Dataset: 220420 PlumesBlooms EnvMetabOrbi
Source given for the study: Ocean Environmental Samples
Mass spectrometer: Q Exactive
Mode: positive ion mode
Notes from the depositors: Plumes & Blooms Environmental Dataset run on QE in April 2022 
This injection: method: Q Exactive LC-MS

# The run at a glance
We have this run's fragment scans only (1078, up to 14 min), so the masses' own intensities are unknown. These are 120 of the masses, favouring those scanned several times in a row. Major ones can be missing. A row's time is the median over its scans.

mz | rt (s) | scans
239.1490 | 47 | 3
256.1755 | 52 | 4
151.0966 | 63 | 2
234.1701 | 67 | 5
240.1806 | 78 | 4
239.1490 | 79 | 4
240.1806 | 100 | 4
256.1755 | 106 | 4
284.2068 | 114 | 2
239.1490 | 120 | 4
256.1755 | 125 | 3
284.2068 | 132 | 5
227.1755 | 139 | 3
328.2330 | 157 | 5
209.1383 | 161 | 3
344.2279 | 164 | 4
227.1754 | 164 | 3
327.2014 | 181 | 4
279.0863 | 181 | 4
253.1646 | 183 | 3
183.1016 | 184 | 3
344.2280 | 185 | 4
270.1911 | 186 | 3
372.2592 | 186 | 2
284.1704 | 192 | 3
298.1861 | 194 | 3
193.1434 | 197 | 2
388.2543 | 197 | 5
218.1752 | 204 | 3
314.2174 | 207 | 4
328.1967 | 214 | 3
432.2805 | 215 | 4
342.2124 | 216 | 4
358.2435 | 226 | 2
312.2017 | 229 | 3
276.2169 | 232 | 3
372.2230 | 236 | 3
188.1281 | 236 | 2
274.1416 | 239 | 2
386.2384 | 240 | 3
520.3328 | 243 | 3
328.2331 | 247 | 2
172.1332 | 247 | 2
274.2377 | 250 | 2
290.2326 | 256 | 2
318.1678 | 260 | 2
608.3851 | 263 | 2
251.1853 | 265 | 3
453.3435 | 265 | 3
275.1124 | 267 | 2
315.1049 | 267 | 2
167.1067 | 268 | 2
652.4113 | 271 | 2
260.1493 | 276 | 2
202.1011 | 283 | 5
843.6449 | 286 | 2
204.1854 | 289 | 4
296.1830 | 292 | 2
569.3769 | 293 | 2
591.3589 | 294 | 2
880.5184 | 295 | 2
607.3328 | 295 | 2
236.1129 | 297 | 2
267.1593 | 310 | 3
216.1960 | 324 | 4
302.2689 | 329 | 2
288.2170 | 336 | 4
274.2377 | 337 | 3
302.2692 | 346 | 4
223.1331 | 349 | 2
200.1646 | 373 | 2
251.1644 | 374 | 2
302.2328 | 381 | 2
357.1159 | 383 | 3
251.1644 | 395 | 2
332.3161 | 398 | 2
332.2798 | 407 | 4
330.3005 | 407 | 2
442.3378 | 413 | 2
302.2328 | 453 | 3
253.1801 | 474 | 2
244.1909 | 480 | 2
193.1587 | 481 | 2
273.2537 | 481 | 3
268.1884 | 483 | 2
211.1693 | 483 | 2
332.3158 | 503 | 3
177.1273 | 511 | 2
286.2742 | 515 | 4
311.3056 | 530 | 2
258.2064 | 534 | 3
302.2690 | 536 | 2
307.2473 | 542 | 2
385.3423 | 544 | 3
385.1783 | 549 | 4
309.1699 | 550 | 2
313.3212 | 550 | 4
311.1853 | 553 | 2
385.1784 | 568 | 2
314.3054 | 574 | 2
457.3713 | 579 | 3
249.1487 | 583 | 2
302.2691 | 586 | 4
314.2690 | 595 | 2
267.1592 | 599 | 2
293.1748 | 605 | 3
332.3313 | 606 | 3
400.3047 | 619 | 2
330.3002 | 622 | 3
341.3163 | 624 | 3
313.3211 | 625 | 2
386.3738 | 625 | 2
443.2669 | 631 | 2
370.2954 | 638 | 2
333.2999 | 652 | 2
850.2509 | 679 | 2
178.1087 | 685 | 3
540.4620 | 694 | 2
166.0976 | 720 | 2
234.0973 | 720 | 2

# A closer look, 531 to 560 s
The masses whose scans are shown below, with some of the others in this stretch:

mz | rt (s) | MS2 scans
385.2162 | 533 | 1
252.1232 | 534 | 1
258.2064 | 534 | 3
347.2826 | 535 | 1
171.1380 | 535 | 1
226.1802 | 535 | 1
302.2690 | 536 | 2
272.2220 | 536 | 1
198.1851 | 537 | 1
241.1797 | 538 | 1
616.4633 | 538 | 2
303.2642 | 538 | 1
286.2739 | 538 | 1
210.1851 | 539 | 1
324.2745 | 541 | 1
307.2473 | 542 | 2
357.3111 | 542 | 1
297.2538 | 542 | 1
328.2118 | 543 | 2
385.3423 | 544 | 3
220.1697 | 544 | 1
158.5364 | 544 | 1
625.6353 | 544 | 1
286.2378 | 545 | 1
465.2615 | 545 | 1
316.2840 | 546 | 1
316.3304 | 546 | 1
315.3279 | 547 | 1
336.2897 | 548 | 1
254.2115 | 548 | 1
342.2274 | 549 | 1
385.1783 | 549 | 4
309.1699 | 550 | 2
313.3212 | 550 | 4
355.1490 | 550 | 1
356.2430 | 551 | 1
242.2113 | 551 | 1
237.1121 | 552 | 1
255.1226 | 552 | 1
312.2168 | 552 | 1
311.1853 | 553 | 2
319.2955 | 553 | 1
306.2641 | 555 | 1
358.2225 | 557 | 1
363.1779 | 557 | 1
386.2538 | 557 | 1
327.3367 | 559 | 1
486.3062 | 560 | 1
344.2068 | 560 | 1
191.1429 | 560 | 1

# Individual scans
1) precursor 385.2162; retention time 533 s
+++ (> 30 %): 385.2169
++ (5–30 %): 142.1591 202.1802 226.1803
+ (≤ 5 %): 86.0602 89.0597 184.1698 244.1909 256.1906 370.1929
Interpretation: Fragments with one fitting formula: 142.1591 C9H20N+, 89.0597 C4H9O2+, 86.0602 C4H8NO+. Often a marker: 89.0597 (polyethylene glycol unit); isomers are possible. Ranked ion formulas (unconfirmed): C19H33N2O4S+, score 0.24.

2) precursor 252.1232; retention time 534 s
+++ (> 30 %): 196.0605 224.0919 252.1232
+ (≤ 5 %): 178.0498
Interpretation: [M+H]+ of C13H17NO4, probably CCOC(=O)c1cc(C(=O)OCC)c(C)nc1C. Class: Pyridines and derivatives.
Possible structures for C13H17NO4 [M+H]+ (probability): CCOC(=O)c1cc(C(=O)OCC)c(C)nc1C, p=73% | diethyl 2-ethylpyridine-3,5-dicarboxylate, CCOC(=O)c1cnc(CC)c(C(=O)OCC)c1, p=8% | none of these, p=19%
Peak assignments: 196.0605 C9H10NO4+ loss of C4H8 | 224.0919 C11H14NO4+ loss of C2H4 | 252.1232 C13H18NO4+ (precursor)

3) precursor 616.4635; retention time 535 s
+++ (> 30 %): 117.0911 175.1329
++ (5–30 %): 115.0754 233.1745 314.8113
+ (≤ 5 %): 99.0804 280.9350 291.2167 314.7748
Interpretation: PPG (10), CC(O)COC(C)COC(C)COC(C)COC(C)COC(C)COC(C)COC(C)COC(C)COC(C)CO or a close isomer (C30H62O11, [M+NH4]+). Class: Organooxygen compounds.
Possible structures for C30H62O11 [M+NH4]+ (probability): PPG (10), CC(O)COC(C)COC(C)COC(C)COC(C)COC(C)COC(C)COC(C)COC(C)COC(C)CO, p=47% | CC(O)COC(C)COC(C)COC(C)COC(C)COCC(C)OCC(C)OCC(C)OCC(C)OCC(C)O, p=10% | none of these, p=43%
Peak assignments: 99.0804 C6H11O+ | 115.0754 C6H11O2+ | 117.0911 C6H13O2+ | 175.1329 C9H19O3+ | 233.1745 C12H25O4+

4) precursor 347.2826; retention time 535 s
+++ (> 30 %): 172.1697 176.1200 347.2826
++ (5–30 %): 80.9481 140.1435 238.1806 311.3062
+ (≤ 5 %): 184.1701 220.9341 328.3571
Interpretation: Mass differences fit HCl to 311.3062. Fragments with one fitting formula: 172.1697 C10H22NO+, 140.1435 C9H18N+. Ranked ion formulas (unconfirmed): C19H40ClN2O+, score 0.09.

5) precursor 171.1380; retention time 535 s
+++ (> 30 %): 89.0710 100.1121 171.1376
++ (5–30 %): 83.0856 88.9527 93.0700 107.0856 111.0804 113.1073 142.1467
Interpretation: C10H19O2+; most likely C10H18O2 as [M+H]+. No structure assigned. Some main peaks are unassigned, so the spectrum may be mixed.

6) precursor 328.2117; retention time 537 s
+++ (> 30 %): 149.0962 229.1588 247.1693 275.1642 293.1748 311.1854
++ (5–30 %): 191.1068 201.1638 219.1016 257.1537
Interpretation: C17H30NO5+; most likely C17H26O5 as [M+NH4]+. No structure assigned.
Peak assignments: 149.0962 C10H13O+ | 201.1638 C15H21+ | 229.1588 C16H21O+ | 247.1693 C16H23O2+ | 257.1537 C17H21O2+ | 275.1642 C17H23O3+ loss of 2 H2O + NH3 | 293.1748 C17H25O4+ loss of H2O + NH3 | 311.1854 C17H27O5+ loss of NH3

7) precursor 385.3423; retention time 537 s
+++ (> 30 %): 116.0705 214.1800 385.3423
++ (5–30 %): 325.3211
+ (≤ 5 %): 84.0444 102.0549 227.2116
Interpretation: C22H45N2O3+; most likely C22H44N2O3 as [M+H]+. No structure assigned. Class: Organonitrogen compounds.
Peak assignments: 102.0549 C4H8NO2+ | 116.0705 C5H10NO2+ | 214.1800 C12H24NO2+ | 325.3211 C20H41N2O+ loss of C2H4O2 | 385.3423 C22H45N2O3+ (precursor)

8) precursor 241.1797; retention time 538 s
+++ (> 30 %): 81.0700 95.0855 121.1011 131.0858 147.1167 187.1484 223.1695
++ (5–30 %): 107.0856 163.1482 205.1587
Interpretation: The ion is C14H25O3+.
Peak assignments: 81.0700 C6H9+ | 95.0855 C7H11+ | 107.0856 C8H11+ | 121.1011 C9H13+ | 131.0858 C10H11+ | 147.1167 C11H15+ | 163.1482 C12H19+ loss of C2H6O3 | 187.1484 C14H19+ loss of 3 H2O | 205.1587 C14H21O+ loss of 2 H2O | 223.1695 C14H23O2+ loss of H2O

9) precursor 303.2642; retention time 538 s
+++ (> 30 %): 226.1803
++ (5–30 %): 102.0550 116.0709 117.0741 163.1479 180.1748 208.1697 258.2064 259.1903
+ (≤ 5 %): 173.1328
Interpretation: Ion formula probably C16H35N2O3+.
Peak assignments: 102.0550 C4H8NO2+ | 116.0709 C5H10NO2+ | 163.1479 C12H19+ | 208.1697 C13H22NO+ | 226.1803 C13H24NO2+ | 258.2064 C14H28NO3+ loss of C2H7N

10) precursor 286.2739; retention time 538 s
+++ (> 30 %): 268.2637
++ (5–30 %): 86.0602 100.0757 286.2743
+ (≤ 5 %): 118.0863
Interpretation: C17H36NO2+; most likely C17H35NO2 as [M+H]+. No structure assigned.
Peak assignments: 86.0602 C4H8NO+ | 100.0757 C5H10NO+ | 268.2637 C17H34NO+ loss of H2O | 286.2743 C17H36NO2+ (precursor)

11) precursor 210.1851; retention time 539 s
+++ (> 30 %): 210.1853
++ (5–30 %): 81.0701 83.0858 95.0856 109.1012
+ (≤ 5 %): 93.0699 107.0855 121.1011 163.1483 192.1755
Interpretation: The ion is C13H24NO+.
Peak assignments: 81.0701 C6H9+ | 83.0858 C6H11+ | 93.0699 C7H9+ | 95.0856 C7H11+ | 107.0855 C8H11+ | 109.1012 C8H13+ | 121.1011 C9H13+ loss of C4H11NO | 163.1483 C12H19+ loss of CH5NO | 192.1755 C13H22N+ loss of H2O | 210.1853 C13H24NO+ (precursor)

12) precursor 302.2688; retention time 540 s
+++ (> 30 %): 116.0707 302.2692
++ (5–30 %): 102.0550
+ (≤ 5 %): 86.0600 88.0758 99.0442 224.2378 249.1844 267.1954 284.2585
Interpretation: Likely CCCCCCCCCCCCCNC(C(=O)O)C(C)O or a close isomer (C17H35NO3, [M+H]+).
Peak assignments: 88.0758 C4H10NO+ | 99.0442 C5H7O2+ | 102.0550 C4H8NO2+ | 116.0707 C5H10NO2+ | 224.2378 C15H30N+ loss of C2H6O3 | 284.2585 C17H34NO2+ loss of H2O | 302.2692 C17H36NO3+ (precursor)

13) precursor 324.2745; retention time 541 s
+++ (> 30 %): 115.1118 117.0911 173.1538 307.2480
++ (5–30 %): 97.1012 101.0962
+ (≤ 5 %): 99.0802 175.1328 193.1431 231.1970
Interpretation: C16H38NO5+; most likely C16H34O5 as [M+NH4]+. No structure assigned. Class: Organooxygen compounds.
Possible structures for C16H34O5 [M+NH4]+ (probability): CCCCOCC(C)OCC(C)OCC(C)OCC(C)O, p=45% | 3-[3-[3-(3-butoxypropoxy)propoxy]propoxy]propan-1-ol, CCCCOCCCOCCCOCCCOCCCO, p=16% | 2-[2-[2-(2-butoxypropoxy)propoxy]propoxy]propan-1-ol, CCCCOC(C)COC(C)COC(C)COC(C)CO, p=4% | none of these, p=35%
Peak assignments: 97.1012 C7H13+ | 101.0962 C6H13O+ | 115.1118 C7H15O+ | 117.0911 C6H13O2+ | 173.1538 C10H21O2+ | 307.2480 C16H35O5+ loss of NH3

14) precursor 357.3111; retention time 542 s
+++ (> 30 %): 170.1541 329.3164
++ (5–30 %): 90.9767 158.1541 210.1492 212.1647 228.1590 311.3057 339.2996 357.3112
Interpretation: C20H41N2O3+; most likely C20H40N2O3 as [M+H]+. No structure assigned.
Peak assignments: 158.1541 C9H20NO+ | 170.1541 C10H20NO+ | 212.1647 C12H22NO2+ | 228.1590 C12H22NO3+ | 311.3057 C19H39N2O+ loss of CH2O2 | 329.3164 C19H41N2O2+ loss of CO | 357.3112 C20H41N2O3+ (precursor)

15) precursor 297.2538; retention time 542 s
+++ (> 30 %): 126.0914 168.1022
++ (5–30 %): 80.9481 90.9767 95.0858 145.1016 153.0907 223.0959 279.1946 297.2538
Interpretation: C17H33N2O2+; most likely C17H32N2O2 as [M+H]+. No structure assigned.
Peak assignments: 95.0858 C7H11+ | 126.0914 C7H12NO+ | 145.1016 C11H13+ | 153.0907 C9H13O2+ | 168.1022 C9H14NO2+ | 297.2538 C17H33N2O2+ (precursor)

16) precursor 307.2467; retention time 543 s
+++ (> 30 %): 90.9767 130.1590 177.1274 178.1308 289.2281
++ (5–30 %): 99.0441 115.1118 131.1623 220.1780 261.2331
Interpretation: Appears at about the same time as scan 13, and together they fit one molecule, C16H34O5, as [M+NH4]+ there and [M+H]+ here. So this ion is probably C16H35O5+.

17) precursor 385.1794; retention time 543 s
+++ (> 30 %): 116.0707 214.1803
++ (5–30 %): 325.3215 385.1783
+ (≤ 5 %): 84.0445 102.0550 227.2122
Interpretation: Ranked ion formulas (unconfirmed): C18H29N2O5S+, score 0.76. The first would be C18H28N2O5S as [M+H]+. If C18H29N2O5S+: assigned product ions: 214.1803 C12H24NO2+, 116.0707 C5H10NO2+.

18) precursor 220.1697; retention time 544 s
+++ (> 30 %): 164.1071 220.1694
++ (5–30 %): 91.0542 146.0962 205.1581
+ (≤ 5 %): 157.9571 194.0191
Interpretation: C14H22NO+; most likely C14H21NO as [M+H]+. No structure assigned.
Peak assignments: 91.0542 C7H7+ | 146.0962 C10H12N+ loss of C4H10O | 164.1071 C10H14NO+ loss of C4H8 | 220.1694 C14H22NO+ (precursor)

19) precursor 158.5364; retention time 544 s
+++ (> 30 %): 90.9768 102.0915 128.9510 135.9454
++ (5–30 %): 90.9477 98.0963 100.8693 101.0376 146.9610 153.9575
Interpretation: Unassigned.

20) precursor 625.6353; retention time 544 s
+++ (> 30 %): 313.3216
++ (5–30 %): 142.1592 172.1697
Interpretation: Ion formula probably C38H81N4O2+.
Peak assignments: 142.1592 C9H20N+ | 172.1697 C10H22NO+ | 313.3216 C19H41N2O+

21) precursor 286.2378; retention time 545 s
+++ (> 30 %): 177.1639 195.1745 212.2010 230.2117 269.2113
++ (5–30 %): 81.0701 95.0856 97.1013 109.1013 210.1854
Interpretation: The ion is C16H32NO3+.
Peak assignments: 81.0701 C6H9+ | 95.0856 C7H11+ | 97.1013 C7H13+ | 109.1013 C8H13+ | 177.1639 C13H21+ | 195.1745 C13H23O+ loss of C3H9NO2 | 210.1854 C13H24NO+ loss of C3H8O2 | 212.2010 C13H26NO+ loss of C3H6O2 | 230.2117 C13H28NO2+ loss of C3H4O | 269.2113 C16H29O3+ loss of NH3

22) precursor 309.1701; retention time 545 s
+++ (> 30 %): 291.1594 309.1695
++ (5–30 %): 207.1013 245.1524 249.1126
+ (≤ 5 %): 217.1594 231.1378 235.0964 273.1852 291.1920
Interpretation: C17H25O5+; most likely C17H24O5 as [M+H]+. No structure assigned.
Peak assignments: 207.1013 C12H15O3+ | 217.1594 C15H21O+ loss of C2H4O4 | 231.1378 C15H19O2+ loss of C2H6O3 | 235.0964 C13H15O4+ loss of C4H10O | 249.1126 C14H17O4+ loss of C3H8O | 291.1594 C17H23O4+ loss of H2O | 309.1695 C17H25O5+ (precursor)

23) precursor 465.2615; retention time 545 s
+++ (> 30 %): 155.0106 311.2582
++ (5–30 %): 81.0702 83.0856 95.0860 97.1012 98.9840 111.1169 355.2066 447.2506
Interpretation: A weak lead: LPG 16:1, C22H43O9P, [M+H-H2O]+.
Peak assignments: 81.0702 C6H9+ | 83.0856 C6H11+ | 95.0860 C7H11+ | 97.1012 C7H13+ | 98.9840 H4O4P+ | 111.1169 C8H15+ | 155.0106 C3H8O5P+ | 311.2582 C19H35O3+ | 447.2506 C22H40O7P+ loss of H2O

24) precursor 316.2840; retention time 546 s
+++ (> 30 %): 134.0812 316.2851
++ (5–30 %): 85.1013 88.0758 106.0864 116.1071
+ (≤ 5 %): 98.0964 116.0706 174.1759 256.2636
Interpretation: The ion is C18H38NO3+.
Peak assignments: 85.1013 C6H13+ | 88.0758 C4H10NO+ | 98.0964 C6H12N+ | 106.0864 C4H12NO2+ | 116.0706 C5H10NO2+ | 116.1071 C6H14NO+ | 134.0812 C5H12NO3+ | 256.2636 C16H34NO+ loss of C2H4O2 | 316.2851 C18H38NO3+ (precursor)

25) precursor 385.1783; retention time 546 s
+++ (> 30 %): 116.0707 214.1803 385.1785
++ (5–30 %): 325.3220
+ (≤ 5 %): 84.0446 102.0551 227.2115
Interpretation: Fragments with one fitting formula: 116.0707 C5H10NO2+. Ranked ion formulas (unconfirmed): C18H29N2O5S+, score 0.09.

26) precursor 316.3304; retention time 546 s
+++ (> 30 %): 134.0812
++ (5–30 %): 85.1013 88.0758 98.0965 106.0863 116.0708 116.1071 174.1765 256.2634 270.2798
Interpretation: Fragments with one fitting formula: 116.1071 C6H14NO+, 116.0708 C5H10NO2+, 106.0863 C4H12NO2+, 98.0965 C6H12N+, 88.0758 C4H10NO+, 85.1013 C6H13+.

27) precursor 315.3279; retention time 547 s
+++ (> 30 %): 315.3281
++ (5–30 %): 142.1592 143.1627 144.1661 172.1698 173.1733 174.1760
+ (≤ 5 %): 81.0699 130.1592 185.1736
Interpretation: Ion formula probably C19H41N2O+. What was isolated is the M+2 isotope of that ion.

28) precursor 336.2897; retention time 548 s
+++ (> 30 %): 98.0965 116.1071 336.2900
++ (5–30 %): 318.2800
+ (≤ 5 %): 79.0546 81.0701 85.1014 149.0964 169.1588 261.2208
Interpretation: C21H38NO2+; most likely C21H37NO2 as [M+H]+. No structure assigned.
Peak assignments: 81.0701 C6H9+ | 98.0965 C6H12N+ | 116.1071 C6H14NO+ | 318.2800 C21H36NO+ loss of H2O | 336.2900 C21H38NO2+ (precursor)

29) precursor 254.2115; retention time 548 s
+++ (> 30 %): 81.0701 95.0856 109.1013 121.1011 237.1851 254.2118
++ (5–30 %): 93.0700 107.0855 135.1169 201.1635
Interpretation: The ion is C15H28NO2+.
Peak assignments: 81.0701 C6H9+ | 93.0700 C7H9+ | 95.0856 C7H11+ | 107.0855 C8H11+ | 109.1013 C8H13+ | 121.1011 C9H13+ | 135.1169 C10H15+ | 201.1635 C15H21+ loss of 2 H2O + NH3 | 237.1851 C15H25O2+ loss of NH3 | 254.2118 C15H28NO2+ (precursor)

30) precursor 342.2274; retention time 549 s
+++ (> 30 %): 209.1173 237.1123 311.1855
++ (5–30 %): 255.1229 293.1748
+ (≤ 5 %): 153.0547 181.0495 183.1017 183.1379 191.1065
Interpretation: C18H32NO5+; most likely C18H28O5 as [M+NH4]+. No structure assigned.
Peak assignments: 153.0547 C8H9O3+ | 209.1173 C12H17O3+ | 255.1229 C13H19O5+ loss of C5H13N | 293.1748 C17H25O4+ | 311.1855 C17H27O5+ loss of CH5N

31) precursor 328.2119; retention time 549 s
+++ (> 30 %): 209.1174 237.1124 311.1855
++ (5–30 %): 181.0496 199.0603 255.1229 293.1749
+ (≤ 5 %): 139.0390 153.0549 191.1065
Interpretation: C17H30NO5+; most likely C17H26O5 as [M+NH4]+. No structure assigned.
Peak assignments: 139.0390 C7H7O3+ | 153.0549 C8H9O3+ | 199.0603 C9H11O5+ | 209.1174 C12H17O3+ | 255.1229 C13H19O5+ loss of C4H11N | 293.1749 C17H25O4+ loss of H2O + NH3 | 311.1855 C17H27O5+ loss of NH3

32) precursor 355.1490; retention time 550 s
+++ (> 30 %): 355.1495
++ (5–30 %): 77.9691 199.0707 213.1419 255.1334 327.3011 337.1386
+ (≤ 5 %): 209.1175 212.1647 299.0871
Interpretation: Mass differences fit H2O to 337.1386, C4H8 to 299.0871.

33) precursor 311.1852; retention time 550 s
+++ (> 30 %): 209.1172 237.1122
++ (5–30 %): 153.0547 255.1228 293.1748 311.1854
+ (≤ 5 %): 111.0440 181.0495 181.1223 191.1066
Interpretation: Ion formula probably C17H27O5+.
Peak assignments: 153.0547 C8H9O3+ | 181.0495 C9H9O4+ | 209.1172 C12H17O3+ | 237.1122 C13H17O4+ loss of C4H10O | 255.1228 C13H19O5+ loss of C4H8 | 293.1748 C17H25O4+ loss of H2O | 311.1854 C17H27O5+ (precursor)

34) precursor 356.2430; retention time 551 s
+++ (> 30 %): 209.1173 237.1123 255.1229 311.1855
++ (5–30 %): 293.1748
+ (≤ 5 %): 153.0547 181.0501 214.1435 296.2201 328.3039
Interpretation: C19H34NO5+; most likely C19H30O5 as [M+NH4]+. No structure assigned.
Peak assignments: 209.1173 C12H17O3+ | 255.1229 C13H19O5+ | 293.1748 C17H25O4+ | 311.1855 C17H27O5+ loss of C2H7N

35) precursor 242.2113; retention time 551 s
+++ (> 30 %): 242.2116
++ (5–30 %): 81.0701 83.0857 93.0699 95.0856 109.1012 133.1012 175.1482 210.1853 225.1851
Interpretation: The ion is C14H28NO2+.
Peak assignments: 81.0701 C6H9+ | 83.0857 C6H11+ | 93.0699 C7H9+ | 95.0856 C7H11+ | 109.1012 C8H13+ | 133.1012 C10H13+ | 175.1482 C13H19+ | 210.1853 C13H24NO+ loss of CH4O | 225.1851 C14H25O2+ loss of NH3 | 242.2116 C14H28NO2+ (precursor)

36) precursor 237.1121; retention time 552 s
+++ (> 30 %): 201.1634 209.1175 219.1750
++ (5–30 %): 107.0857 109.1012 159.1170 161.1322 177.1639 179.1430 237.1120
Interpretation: The ion is C13H17O4+.
Peak assignments: 107.0857 C8H11+ | 109.1012 C8H13+ | 159.1170 C12H15+ loss of CH2O4 | 209.1175 C12H17O3+ loss of CO | 237.1120 C13H17O4+ (precursor)

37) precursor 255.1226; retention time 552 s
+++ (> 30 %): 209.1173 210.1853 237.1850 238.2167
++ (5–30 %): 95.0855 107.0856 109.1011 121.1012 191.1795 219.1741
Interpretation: The ion is C13H19O5+. A better scan would help confirm this.

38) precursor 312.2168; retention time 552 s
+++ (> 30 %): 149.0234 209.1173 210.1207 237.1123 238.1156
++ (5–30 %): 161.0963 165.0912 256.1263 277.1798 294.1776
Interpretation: C17H30NO4+; most likely C17H26O4 as [M+NH4]+. No structure assigned. Some main peaks are unassigned, so the spectrum may be mixed.

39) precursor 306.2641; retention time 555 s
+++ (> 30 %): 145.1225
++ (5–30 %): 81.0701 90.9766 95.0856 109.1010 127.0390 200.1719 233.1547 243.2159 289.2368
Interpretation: Ion formula probably C16H36NO4+.
Peak assignments: 81.0701 C6H9+ | 95.0856 C7H11+ | 109.1010 C8H13+ | 145.1225 C8H17O2+ | 289.2368 C16H33O4+ loss of NH3

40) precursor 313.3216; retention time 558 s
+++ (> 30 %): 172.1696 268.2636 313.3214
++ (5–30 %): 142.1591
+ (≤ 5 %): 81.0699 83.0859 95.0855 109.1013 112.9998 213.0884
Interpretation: C19H41N2O+; most likely C19H40N2O as [M+H]+. No structure assigned.
Peak assignments: 142.1591 C9H20N+ | 172.1696 C10H22NO+ | 268.2636 C17H34NO+ loss of C2H7N | 313.3214 C19H41N2O+ (precursor)

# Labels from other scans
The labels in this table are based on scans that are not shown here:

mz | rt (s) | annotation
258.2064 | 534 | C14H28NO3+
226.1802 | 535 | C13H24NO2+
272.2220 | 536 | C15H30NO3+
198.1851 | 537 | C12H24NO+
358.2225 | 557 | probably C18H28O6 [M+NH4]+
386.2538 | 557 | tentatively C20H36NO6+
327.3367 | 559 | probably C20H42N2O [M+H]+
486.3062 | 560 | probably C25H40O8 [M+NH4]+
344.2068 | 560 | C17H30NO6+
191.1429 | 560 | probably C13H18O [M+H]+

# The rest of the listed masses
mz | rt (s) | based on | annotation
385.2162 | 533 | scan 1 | unlabelled
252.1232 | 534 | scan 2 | likely CCOC(=O)c1cc(C(=O)OCC)c(C)nc1C, C13H17NO4 [M+H]+
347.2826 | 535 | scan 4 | unlabelled
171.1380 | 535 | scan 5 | probably C10H18O2 [M+H]+ (the spectrum may be mixed)
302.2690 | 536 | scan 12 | likely CCCCCCCCCCCCCNC(C(=O)O)C(C)O or an isomer, C17H35NO3 [M+H]+
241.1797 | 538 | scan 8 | C14H25O3+
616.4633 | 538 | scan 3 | PPG (10) or an isomer, C30H62O11 [M+NH4]+, usually a lab contaminant
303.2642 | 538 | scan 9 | tentatively C16H35N2O3+
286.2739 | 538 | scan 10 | probably C17H35NO2 [M+H]+
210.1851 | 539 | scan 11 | C13H24NO+
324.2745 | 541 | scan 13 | probably C16H34O5 [M+NH4]+
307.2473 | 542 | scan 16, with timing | probably [M+H]+ of the molecule that gives 324.2745 (C16H34O5)
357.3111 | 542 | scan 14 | probably C20H40N2O3 [M+H]+
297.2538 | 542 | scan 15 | probably C17H32N2O2 [M+H]+
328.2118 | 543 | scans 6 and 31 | probably C17H26O5 [M+NH4]+
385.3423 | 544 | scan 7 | probably C22H44N2O3 [M+H]+
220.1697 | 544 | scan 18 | probably C14H21NO [M+H]+
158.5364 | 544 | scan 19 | unlabelled
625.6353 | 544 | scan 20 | tentatively C38H81N4O2+
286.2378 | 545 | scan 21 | C16H32NO3+
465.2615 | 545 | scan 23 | tentatively LPG 16:1, C22H43O9P [M+H-H2O]+
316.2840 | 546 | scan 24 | C18H38NO3+
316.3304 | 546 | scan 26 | unlabelled
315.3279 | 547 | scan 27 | perhaps an isotope peak of C19H41N2O+
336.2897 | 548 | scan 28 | probably C21H37NO2 [M+H]+
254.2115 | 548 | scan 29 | C15H28NO2+
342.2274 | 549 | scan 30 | probably C18H28O5 [M+NH4]+
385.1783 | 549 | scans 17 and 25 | unlabelled
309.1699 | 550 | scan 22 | probably C17H24O5 [M+H]+
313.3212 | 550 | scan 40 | probably C19H40N2O [M+H]+
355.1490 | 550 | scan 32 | unlabelled
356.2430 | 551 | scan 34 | probably C19H30O5 [M+NH4]+
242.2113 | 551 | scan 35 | C14H28NO2+
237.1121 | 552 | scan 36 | C13H17O4+
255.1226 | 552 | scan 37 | probably C13H19O5+
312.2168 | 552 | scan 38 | probably C17H26O4 [M+NH4]+ (the spectrum may be mixed)
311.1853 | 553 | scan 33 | tentatively C17H27O5+
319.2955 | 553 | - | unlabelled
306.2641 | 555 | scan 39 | tentatively C16H36NO4+
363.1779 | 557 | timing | probably [M+Na]+ of the molecule that gives 358.2225 (C18H28O6)

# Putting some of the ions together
- At 541 s, 2 masses probably come from one molecule, C16H34O5: 324.2745 [M+NH4]+ and 307.2473 [M+H]+.
- At 557 s, 2 masses probably come from one molecule, C18H28O6: 358.2225 [M+NH4]+ and 363.1779 [M+Na]+.